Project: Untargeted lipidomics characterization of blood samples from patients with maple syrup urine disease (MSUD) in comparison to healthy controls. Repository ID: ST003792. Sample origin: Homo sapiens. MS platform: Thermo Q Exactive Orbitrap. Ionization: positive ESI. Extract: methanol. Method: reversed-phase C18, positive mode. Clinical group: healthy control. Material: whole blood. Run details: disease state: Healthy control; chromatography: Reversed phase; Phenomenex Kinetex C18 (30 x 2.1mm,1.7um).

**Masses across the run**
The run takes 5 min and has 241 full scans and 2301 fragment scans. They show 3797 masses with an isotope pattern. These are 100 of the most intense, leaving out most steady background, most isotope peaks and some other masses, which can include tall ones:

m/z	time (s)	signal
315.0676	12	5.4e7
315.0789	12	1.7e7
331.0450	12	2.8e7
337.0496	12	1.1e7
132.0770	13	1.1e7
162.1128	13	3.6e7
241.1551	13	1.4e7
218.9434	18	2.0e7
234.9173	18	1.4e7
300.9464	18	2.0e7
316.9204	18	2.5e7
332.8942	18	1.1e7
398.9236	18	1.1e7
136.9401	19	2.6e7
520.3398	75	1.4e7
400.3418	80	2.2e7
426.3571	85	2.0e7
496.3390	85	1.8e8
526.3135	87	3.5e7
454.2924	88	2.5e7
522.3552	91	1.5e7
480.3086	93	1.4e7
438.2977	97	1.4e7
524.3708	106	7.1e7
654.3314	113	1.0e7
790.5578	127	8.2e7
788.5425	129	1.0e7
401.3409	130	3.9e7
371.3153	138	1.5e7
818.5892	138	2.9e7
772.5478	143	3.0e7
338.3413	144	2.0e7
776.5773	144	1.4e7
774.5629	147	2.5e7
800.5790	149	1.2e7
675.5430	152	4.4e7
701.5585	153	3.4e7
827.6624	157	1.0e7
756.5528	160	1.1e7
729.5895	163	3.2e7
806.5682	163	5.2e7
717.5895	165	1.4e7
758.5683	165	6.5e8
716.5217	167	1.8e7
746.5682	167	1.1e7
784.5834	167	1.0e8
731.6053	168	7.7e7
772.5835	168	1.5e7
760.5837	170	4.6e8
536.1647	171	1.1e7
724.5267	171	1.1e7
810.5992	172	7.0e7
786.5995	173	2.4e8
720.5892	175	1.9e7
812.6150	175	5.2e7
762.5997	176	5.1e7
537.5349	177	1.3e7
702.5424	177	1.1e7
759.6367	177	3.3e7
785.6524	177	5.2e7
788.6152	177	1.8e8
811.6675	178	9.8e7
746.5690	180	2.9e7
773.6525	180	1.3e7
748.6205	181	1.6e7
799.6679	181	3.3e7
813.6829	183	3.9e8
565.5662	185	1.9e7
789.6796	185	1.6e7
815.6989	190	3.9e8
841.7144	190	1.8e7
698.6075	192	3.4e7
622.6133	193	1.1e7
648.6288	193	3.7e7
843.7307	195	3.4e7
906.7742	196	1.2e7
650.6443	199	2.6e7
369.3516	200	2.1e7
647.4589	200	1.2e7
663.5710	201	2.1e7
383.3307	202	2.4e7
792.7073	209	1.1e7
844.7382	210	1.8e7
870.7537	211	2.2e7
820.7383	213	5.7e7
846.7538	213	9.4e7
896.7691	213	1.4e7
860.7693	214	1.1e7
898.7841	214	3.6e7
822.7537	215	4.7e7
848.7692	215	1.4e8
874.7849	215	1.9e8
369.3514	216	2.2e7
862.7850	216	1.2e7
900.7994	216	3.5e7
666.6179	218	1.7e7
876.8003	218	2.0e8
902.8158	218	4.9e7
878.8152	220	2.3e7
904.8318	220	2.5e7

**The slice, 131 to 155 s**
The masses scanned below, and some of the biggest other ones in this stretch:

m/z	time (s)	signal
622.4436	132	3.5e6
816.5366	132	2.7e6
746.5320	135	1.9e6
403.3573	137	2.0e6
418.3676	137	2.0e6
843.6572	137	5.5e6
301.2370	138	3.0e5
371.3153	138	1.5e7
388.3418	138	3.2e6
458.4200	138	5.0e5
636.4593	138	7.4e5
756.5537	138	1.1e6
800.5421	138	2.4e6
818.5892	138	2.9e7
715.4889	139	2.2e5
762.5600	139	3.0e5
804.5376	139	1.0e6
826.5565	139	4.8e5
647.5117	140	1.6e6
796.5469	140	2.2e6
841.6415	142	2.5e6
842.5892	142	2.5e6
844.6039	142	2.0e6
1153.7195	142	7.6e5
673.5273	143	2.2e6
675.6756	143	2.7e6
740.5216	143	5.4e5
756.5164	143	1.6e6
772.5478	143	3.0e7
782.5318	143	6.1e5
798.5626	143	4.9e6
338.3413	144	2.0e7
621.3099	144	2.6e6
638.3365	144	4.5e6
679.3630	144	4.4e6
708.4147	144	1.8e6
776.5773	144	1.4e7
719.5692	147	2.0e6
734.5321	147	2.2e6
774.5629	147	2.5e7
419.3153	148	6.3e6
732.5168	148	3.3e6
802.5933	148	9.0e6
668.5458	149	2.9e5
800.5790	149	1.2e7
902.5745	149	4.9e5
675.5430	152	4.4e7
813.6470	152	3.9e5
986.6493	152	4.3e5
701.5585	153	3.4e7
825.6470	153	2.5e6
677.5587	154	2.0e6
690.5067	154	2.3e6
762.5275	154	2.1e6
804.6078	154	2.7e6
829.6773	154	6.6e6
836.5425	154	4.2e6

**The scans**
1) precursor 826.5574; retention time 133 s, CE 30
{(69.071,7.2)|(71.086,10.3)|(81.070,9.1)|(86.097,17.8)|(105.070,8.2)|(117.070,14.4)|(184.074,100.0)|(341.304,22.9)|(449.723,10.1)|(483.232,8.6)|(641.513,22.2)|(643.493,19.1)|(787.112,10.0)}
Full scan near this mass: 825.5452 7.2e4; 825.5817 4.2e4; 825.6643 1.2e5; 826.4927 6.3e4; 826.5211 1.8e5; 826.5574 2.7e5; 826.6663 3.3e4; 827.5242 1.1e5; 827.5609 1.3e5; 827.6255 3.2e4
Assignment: Ion formula probably C43H82NNaO10P+. Another ion of the same compound would help confirm this. Estimated probability 0.69. The spectrum may be mixed.
Assigned peaks:
- 117.070 = C9H9+
- 105.070 = C8H9+
- 86.097 = C5H12N+
- 81.070 = C6H9+
- 71.086 = C5H11+
- 69.071 = C5H9+

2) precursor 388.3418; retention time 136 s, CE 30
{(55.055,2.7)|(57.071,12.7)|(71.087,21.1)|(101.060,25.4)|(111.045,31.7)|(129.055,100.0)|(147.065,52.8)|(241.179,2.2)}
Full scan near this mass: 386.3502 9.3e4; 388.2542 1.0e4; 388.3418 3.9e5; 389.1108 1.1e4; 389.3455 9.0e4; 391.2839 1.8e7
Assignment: The ion is C22H46NO4+. Estimated probability 1.00. Class: Fatty Acyls.
Assigned peaks:
- 147.065 = C6H11O4+
- 129.055 = C6H9O3+
- 111.045 = C6H7O2+
- 101.060 = C5H9O2+
- 71.087 = C5H11+
- 57.071 = C4H9+

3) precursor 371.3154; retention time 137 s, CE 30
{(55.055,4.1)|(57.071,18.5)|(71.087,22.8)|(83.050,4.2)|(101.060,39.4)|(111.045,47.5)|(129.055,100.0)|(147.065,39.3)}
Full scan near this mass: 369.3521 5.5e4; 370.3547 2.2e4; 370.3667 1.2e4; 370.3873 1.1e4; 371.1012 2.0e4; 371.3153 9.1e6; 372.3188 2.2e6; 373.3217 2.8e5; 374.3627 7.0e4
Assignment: [M+H]+ of Di(2-ethylhexyl) adipate (C22H42O4); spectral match. CCCCC(CC)COC(=O)CCCCC(=O)OCC(CC)CCCC.
Assigned peaks:
- 147.065 = C6H11O4+
- 129.055 = C6H9O3+
- 111.045 = C6H7O2+
- 101.060 = C5H9O2+
- 83.050 = C5H7O+
- 71.087 = C5H11+
- 57.071 = C4H9+ (piece *CCCC)
- 55.055 = C4H7+

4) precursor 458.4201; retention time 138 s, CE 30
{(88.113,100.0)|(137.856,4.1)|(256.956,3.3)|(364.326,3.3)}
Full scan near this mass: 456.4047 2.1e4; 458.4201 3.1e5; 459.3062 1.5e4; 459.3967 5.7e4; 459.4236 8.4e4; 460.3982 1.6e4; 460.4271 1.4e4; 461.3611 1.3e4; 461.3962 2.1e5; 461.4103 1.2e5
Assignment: The ion is C27H56NO4+. Estimated probability 0.92.
Assigned peaks:
- 88.113 = C5H14N+

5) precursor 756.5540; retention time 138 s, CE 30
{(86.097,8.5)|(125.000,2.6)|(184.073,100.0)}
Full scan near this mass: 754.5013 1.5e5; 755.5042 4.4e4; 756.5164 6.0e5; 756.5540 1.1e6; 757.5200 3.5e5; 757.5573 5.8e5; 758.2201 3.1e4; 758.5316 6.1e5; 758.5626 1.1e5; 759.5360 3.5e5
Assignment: [M+H]+ of PC 34:3, C42H78NO8P (rule-based lipid annotation). Sum composition; the individual chains are not resolved.
Assigned peaks:
- 184.073 = C5H15NO4P+
- 86.097 = C5H12N+

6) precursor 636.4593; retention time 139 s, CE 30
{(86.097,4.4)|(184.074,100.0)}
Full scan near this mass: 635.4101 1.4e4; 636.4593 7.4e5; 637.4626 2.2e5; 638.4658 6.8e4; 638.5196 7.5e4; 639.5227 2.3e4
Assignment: Level 3: PC 25:0 | C33H66NO8P | [M+H]+.
Assigned peaks:
- 184.074 = C5H15NO4P+
- 86.097 = C5H12N+

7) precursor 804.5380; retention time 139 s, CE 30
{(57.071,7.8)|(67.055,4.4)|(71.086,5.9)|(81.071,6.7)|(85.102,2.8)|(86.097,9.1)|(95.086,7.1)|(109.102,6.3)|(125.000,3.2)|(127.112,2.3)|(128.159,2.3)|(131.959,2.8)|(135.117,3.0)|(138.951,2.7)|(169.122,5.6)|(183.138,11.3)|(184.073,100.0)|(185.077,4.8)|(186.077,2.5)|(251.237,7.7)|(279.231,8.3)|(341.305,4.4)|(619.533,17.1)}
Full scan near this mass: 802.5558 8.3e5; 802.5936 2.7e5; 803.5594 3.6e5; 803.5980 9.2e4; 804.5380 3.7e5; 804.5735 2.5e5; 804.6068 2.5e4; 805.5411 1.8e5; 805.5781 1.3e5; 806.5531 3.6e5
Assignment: Small ions: 109.102 C8H13+, 95.086 C7H11+, 86.097 C5H12N+, 81.071 C6H9+, 71.086 C5H11+. No formula scored well. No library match.

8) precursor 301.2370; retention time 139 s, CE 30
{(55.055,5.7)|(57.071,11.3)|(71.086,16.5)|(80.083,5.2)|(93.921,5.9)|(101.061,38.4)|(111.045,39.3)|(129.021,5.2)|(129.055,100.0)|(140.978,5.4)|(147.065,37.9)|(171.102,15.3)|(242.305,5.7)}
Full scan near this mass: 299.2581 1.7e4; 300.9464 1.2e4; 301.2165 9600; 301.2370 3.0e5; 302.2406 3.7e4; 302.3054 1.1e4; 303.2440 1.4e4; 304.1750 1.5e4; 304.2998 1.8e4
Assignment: Likely formula C17H32O4 ([M+H]+, ion C17H33O4+). Estimated probability 0.99. Class: Fatty Acyls.
Assigned peaks:
- 171.102 = C9H15O3+
- 147.065 = C6H11O4+
- 129.055 = C6H9O3+
- 111.045 = C6H7O2+
- 101.061 = C5H9O2+
- 71.086 = C5H11+
- 57.071 = C4H9+
- 55.055 = C4H7+
Ranked candidates for C17H32O4 [M+H]+:
- 6-O-octan-2-yl 1-O-propyl hexanedioate, CCCCCCC(C)OC(=O)CCCCC(=O)OCCC (9%)
- 6-O-(2-ethylhexyl) 1-O-propyl hexanedioate, CCCCC(CC)COC(=O)CCCCC(=O)OCCC (8%)
- 6-O-octyl 1-O-propyl hexanedioate, CCCCCCCCOC(=O)CCCCC(=O)OCCC (5%)
- something else (78%)

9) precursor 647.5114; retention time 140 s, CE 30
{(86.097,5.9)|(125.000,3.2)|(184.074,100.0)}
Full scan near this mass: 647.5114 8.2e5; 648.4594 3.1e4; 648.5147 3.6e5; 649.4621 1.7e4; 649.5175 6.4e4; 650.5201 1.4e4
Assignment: sphingomyelin; SM 30:1;O2; C35H71N2O6P; [M+H]+.
Assigned peaks:
- 184.074 = C5H15NO4P+
- 86.097 = C5H12N+

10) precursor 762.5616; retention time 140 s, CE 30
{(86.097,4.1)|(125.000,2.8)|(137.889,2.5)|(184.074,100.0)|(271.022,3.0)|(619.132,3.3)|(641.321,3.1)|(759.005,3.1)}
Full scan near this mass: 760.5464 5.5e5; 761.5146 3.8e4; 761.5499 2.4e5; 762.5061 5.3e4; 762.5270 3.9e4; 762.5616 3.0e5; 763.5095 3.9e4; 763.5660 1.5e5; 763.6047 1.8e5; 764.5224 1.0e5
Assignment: Tentatively the lipid PC 33:1;O (C41H81NO9P, [M]+). Estimated probability 0.86.
Assigned peaks:
- 184.074 = C5H15NO4P+
- 86.097 = C5H12N+

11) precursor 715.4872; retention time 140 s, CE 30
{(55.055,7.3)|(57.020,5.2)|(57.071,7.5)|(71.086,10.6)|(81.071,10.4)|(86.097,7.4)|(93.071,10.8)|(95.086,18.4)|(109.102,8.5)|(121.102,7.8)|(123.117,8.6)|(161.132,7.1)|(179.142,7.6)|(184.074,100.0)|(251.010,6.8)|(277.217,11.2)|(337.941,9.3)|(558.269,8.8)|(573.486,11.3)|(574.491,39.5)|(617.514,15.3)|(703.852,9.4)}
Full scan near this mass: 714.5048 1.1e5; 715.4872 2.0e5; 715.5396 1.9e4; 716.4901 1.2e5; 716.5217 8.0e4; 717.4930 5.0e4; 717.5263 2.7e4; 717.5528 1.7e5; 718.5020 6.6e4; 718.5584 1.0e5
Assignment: Precursor loses H3PO4 to 617.514. Small ions: 123.117 C9H15+, 121.102 C9H13+, 109.102 C8H13+, 95.086 C7H11+, 93.071 C7H9+, 86.097 C5H12N+, 81.071 C6H9+, 71.086 C5H11+, 57.071 C4H9+. No formula scored well. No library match.

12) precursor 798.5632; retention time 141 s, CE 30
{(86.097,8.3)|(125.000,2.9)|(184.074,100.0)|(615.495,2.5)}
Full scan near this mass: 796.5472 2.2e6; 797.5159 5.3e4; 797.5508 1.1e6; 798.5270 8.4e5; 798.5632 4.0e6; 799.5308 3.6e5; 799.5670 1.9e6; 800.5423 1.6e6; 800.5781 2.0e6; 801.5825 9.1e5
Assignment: The ion is C42H82NNaO9P+. Estimated probability 0.92. Class: Glycerophospholipids. Another ion of the same compound would help confirm this.
Assigned peaks:
- 86.097 = C5H12N+

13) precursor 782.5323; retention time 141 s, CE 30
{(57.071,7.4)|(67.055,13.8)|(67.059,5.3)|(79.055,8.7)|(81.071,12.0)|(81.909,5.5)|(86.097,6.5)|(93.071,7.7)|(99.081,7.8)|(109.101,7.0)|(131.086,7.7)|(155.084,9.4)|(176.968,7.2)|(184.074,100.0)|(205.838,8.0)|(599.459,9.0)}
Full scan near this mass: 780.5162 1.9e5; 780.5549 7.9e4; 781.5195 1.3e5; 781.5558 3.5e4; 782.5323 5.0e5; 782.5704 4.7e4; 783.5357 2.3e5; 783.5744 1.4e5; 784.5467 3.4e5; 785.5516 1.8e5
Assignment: The ion is C41H78NNaO9P+. Another ion of the same compound would help confirm this. Estimated probability 0.97.
Assigned peaks:
- 599.459 = C36H65NaO3P+
- 131.086 = C10H11+
- 109.101 = C8H13+
- 99.081 = C6H11O+
- 93.071 = C7H9+
- 86.097 = C5H12N+
- 81.071 = C6H9+
- 79.055 = C6H7+
- 67.055 = C5H7+
- 57.071 = C4H9+

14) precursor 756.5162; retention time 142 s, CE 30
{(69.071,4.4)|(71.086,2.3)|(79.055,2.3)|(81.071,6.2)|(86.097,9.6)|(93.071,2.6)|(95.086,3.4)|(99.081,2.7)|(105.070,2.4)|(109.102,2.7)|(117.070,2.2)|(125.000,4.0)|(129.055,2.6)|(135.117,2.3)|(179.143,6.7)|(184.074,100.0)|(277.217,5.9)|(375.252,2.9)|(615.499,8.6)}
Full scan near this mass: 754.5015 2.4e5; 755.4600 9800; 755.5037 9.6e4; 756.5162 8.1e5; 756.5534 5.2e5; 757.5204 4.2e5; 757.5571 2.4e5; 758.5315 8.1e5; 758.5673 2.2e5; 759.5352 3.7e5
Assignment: Ion formula probably C41H75NO9P+. Estimated probability 0.79. Class: Glycerophospholipids. A better scan would help confirm this.
Assigned peaks:
- 615.499 = C39H67O5+
- 277.217 = C18H29O2+
- 184.074 = C5H15NO4P+
- 179.143 = C12H19O+
- 125.000 = C2H6O4P+
- 86.097 = C5H12N+
- 81.071 = C6H9+
- 69.071 = C5H9+

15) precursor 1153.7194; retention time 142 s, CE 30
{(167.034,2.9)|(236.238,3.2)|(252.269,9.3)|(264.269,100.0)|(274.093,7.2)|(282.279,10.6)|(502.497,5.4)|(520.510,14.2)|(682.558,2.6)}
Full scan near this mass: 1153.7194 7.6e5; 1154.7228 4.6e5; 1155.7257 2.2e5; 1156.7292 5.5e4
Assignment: The ion is C57H105N2O21+.

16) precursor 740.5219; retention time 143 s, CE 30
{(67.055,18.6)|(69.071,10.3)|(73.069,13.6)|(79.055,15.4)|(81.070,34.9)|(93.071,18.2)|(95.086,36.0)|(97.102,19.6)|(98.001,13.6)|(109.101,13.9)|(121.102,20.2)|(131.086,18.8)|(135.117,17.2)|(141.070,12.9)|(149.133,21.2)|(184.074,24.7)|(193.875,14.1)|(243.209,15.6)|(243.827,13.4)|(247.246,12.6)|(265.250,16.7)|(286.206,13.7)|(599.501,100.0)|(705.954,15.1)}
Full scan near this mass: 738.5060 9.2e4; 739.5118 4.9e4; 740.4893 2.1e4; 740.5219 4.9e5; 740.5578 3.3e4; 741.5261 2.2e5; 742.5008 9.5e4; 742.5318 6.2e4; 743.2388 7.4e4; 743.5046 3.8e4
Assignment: The ion is C41H75NO8P+. Estimated probability 0.96. Class: Glycerophospholipids. A better scan would help confirm this.
Assigned peaks:
- 184.074 = C5H15NO4P+
- 149.133 = C11H17+
- 135.117 = C10H15+
- 131.086 = C10H11+
- 121.102 = C9H13+
- 109.101 = C8H13+
- 97.102 = C7H13+
- 95.086 = C7H11+
- 93.071 = C7H9+
- 81.070 = C6H9+
- 79.055 = C6H7+
- 67.055 = C5H7+

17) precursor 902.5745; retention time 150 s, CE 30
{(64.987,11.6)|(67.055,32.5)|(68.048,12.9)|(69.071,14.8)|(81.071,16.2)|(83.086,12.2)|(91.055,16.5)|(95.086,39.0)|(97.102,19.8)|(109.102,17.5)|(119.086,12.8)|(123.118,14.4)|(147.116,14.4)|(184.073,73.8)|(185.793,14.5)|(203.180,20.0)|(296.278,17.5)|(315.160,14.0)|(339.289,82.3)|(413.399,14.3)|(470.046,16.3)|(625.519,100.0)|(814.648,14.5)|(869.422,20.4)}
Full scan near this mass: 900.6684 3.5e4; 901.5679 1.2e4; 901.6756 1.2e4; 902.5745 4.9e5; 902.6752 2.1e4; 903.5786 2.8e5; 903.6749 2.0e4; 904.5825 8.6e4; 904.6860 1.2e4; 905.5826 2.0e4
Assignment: Ion formula probably C47H85NO13P+. Estimated probability 0.68.
Assigned peaks:
- 625.519 = C34H74O7P+
- 315.160 = C19H23O4+
- 203.180 = C15H23+
- 123.118 = C9H15+
- 119.086 = C9H11+
- 109.102 = C8H13+
- 97.102 = C7H13+
- 95.086 = C7H11+
- 91.055 = C7H7+
- 83.086 = C6H11+
- 81.071 = C6H9+
- 69.071 = C5H9+
- 67.055 = C5H7+

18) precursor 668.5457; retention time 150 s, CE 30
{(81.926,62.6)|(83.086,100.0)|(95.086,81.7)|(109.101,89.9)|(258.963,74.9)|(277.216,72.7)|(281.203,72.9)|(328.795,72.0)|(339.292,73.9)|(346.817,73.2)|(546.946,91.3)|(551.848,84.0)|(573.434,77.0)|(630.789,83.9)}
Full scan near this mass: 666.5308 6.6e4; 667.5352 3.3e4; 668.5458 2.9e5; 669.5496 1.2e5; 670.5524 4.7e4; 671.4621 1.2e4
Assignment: Ion formula probably C39H74NO7+. Much of the strong signal is not assigned to this ion.

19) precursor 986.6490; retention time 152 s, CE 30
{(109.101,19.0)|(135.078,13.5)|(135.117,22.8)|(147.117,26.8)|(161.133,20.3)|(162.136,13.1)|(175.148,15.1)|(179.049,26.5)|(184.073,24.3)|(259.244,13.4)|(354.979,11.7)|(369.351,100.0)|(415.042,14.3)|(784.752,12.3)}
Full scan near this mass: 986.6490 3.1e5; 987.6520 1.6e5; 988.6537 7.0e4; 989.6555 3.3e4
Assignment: Small ions: 147.117 C11H15+, 135.117 C10H15+, 109.101 C8H13+. No formula scored well. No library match.

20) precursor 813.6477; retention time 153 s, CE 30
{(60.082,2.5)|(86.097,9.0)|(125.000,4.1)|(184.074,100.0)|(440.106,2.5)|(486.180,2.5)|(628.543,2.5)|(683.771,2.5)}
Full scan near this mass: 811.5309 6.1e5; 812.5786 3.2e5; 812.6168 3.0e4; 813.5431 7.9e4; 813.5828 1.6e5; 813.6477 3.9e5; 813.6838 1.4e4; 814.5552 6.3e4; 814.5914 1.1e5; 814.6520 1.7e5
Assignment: Ion formula probably C44H91N2NaO7P+. Estimated probability 0.67.
Assigned peaks:
- 86.097 = C5H12N+

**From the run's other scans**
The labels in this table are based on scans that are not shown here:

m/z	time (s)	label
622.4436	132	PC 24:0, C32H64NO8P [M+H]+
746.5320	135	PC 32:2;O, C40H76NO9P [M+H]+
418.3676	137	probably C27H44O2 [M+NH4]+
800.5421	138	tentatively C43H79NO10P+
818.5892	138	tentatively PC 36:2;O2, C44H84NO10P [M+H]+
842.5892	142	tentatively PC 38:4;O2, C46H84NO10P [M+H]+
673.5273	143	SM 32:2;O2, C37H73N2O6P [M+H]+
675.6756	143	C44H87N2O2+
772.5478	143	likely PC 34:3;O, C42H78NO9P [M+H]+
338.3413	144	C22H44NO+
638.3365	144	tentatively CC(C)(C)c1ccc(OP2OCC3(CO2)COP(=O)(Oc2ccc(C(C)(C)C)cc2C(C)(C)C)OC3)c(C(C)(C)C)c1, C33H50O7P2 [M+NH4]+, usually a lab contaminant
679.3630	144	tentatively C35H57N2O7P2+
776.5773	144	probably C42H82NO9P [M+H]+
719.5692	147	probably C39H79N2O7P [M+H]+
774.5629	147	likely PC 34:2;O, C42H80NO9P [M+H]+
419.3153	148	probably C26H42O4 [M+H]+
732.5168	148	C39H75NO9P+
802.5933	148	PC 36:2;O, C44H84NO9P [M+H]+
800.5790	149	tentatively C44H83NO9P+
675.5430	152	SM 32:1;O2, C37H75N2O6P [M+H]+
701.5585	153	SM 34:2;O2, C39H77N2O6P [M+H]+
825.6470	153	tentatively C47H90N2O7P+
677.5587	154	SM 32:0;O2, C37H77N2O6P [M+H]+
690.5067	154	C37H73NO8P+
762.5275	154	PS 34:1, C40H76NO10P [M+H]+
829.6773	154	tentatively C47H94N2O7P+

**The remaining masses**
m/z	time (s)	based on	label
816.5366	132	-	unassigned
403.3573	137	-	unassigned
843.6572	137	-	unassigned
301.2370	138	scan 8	probably C17H32O4 [M+H]+
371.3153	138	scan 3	putatively Di(2-ethylhexyl) adipate, C22H42O4 [M+H]+, usually a lab contaminant
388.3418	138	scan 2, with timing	probably [M+NH4]+ of the molecule that gives 371.3153 (putatively Di(2-ethylhexyl) adipate), usually a lab contaminant
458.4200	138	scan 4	C27H56NO4+
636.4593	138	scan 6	PC 25:0, C33H66NO8P [M+H]+
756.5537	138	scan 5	PC 34:3, C42H78NO8P [M+H]+
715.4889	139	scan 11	unassigned
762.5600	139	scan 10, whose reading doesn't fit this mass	unassigned
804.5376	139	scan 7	unassigned
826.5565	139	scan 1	tentatively C43H82NNaO10P+ (the spectrum may be mixed)
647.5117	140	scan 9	SM 30:1;O2, C35H71N2O6P [M+H]+
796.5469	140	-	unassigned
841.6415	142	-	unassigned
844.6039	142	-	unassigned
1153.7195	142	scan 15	probably C57H105N2O21+
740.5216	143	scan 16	probably C41H75NO8P+
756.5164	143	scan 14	tentatively C41H75NO9P+
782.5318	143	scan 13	probably C41H78NNaO9P+
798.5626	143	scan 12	probably C42H82NNaO9P+
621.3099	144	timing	probably [M+H]+ of the molecule that gives 638.3365 (C33H50O7P2), usually a lab contaminant
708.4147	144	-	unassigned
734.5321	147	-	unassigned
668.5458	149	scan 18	tentatively C39H74NO7+ (the spectrum may be mixed)
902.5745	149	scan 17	tentatively C47H85NO13P+
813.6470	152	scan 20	tentatively C44H91N2NaO7P+
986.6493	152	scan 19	unassigned
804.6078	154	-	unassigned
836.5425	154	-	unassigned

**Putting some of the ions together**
- At 138 s, 2 masses probably come from one molecule, putatively Di(2-ethylhexyl) adipate (C22H42O4), usually a lab contaminant: 371.3153 [M+H]+ and 388.3418 [M+NH4]+.
- At 144 s, 2 masses probably come from one molecule, tentatively CC(C)(C)c1ccc(OP2OCC3(CO2)COP(=O)(Oc2ccc(C(C)(C)C)cc2C(C)(C)C)OC3)c(C(C)(C)C)c1 (C33H50O7P2), usually a lab contaminant: 638.3365 [M+NH4]+ and 621.3099 [M+H]+.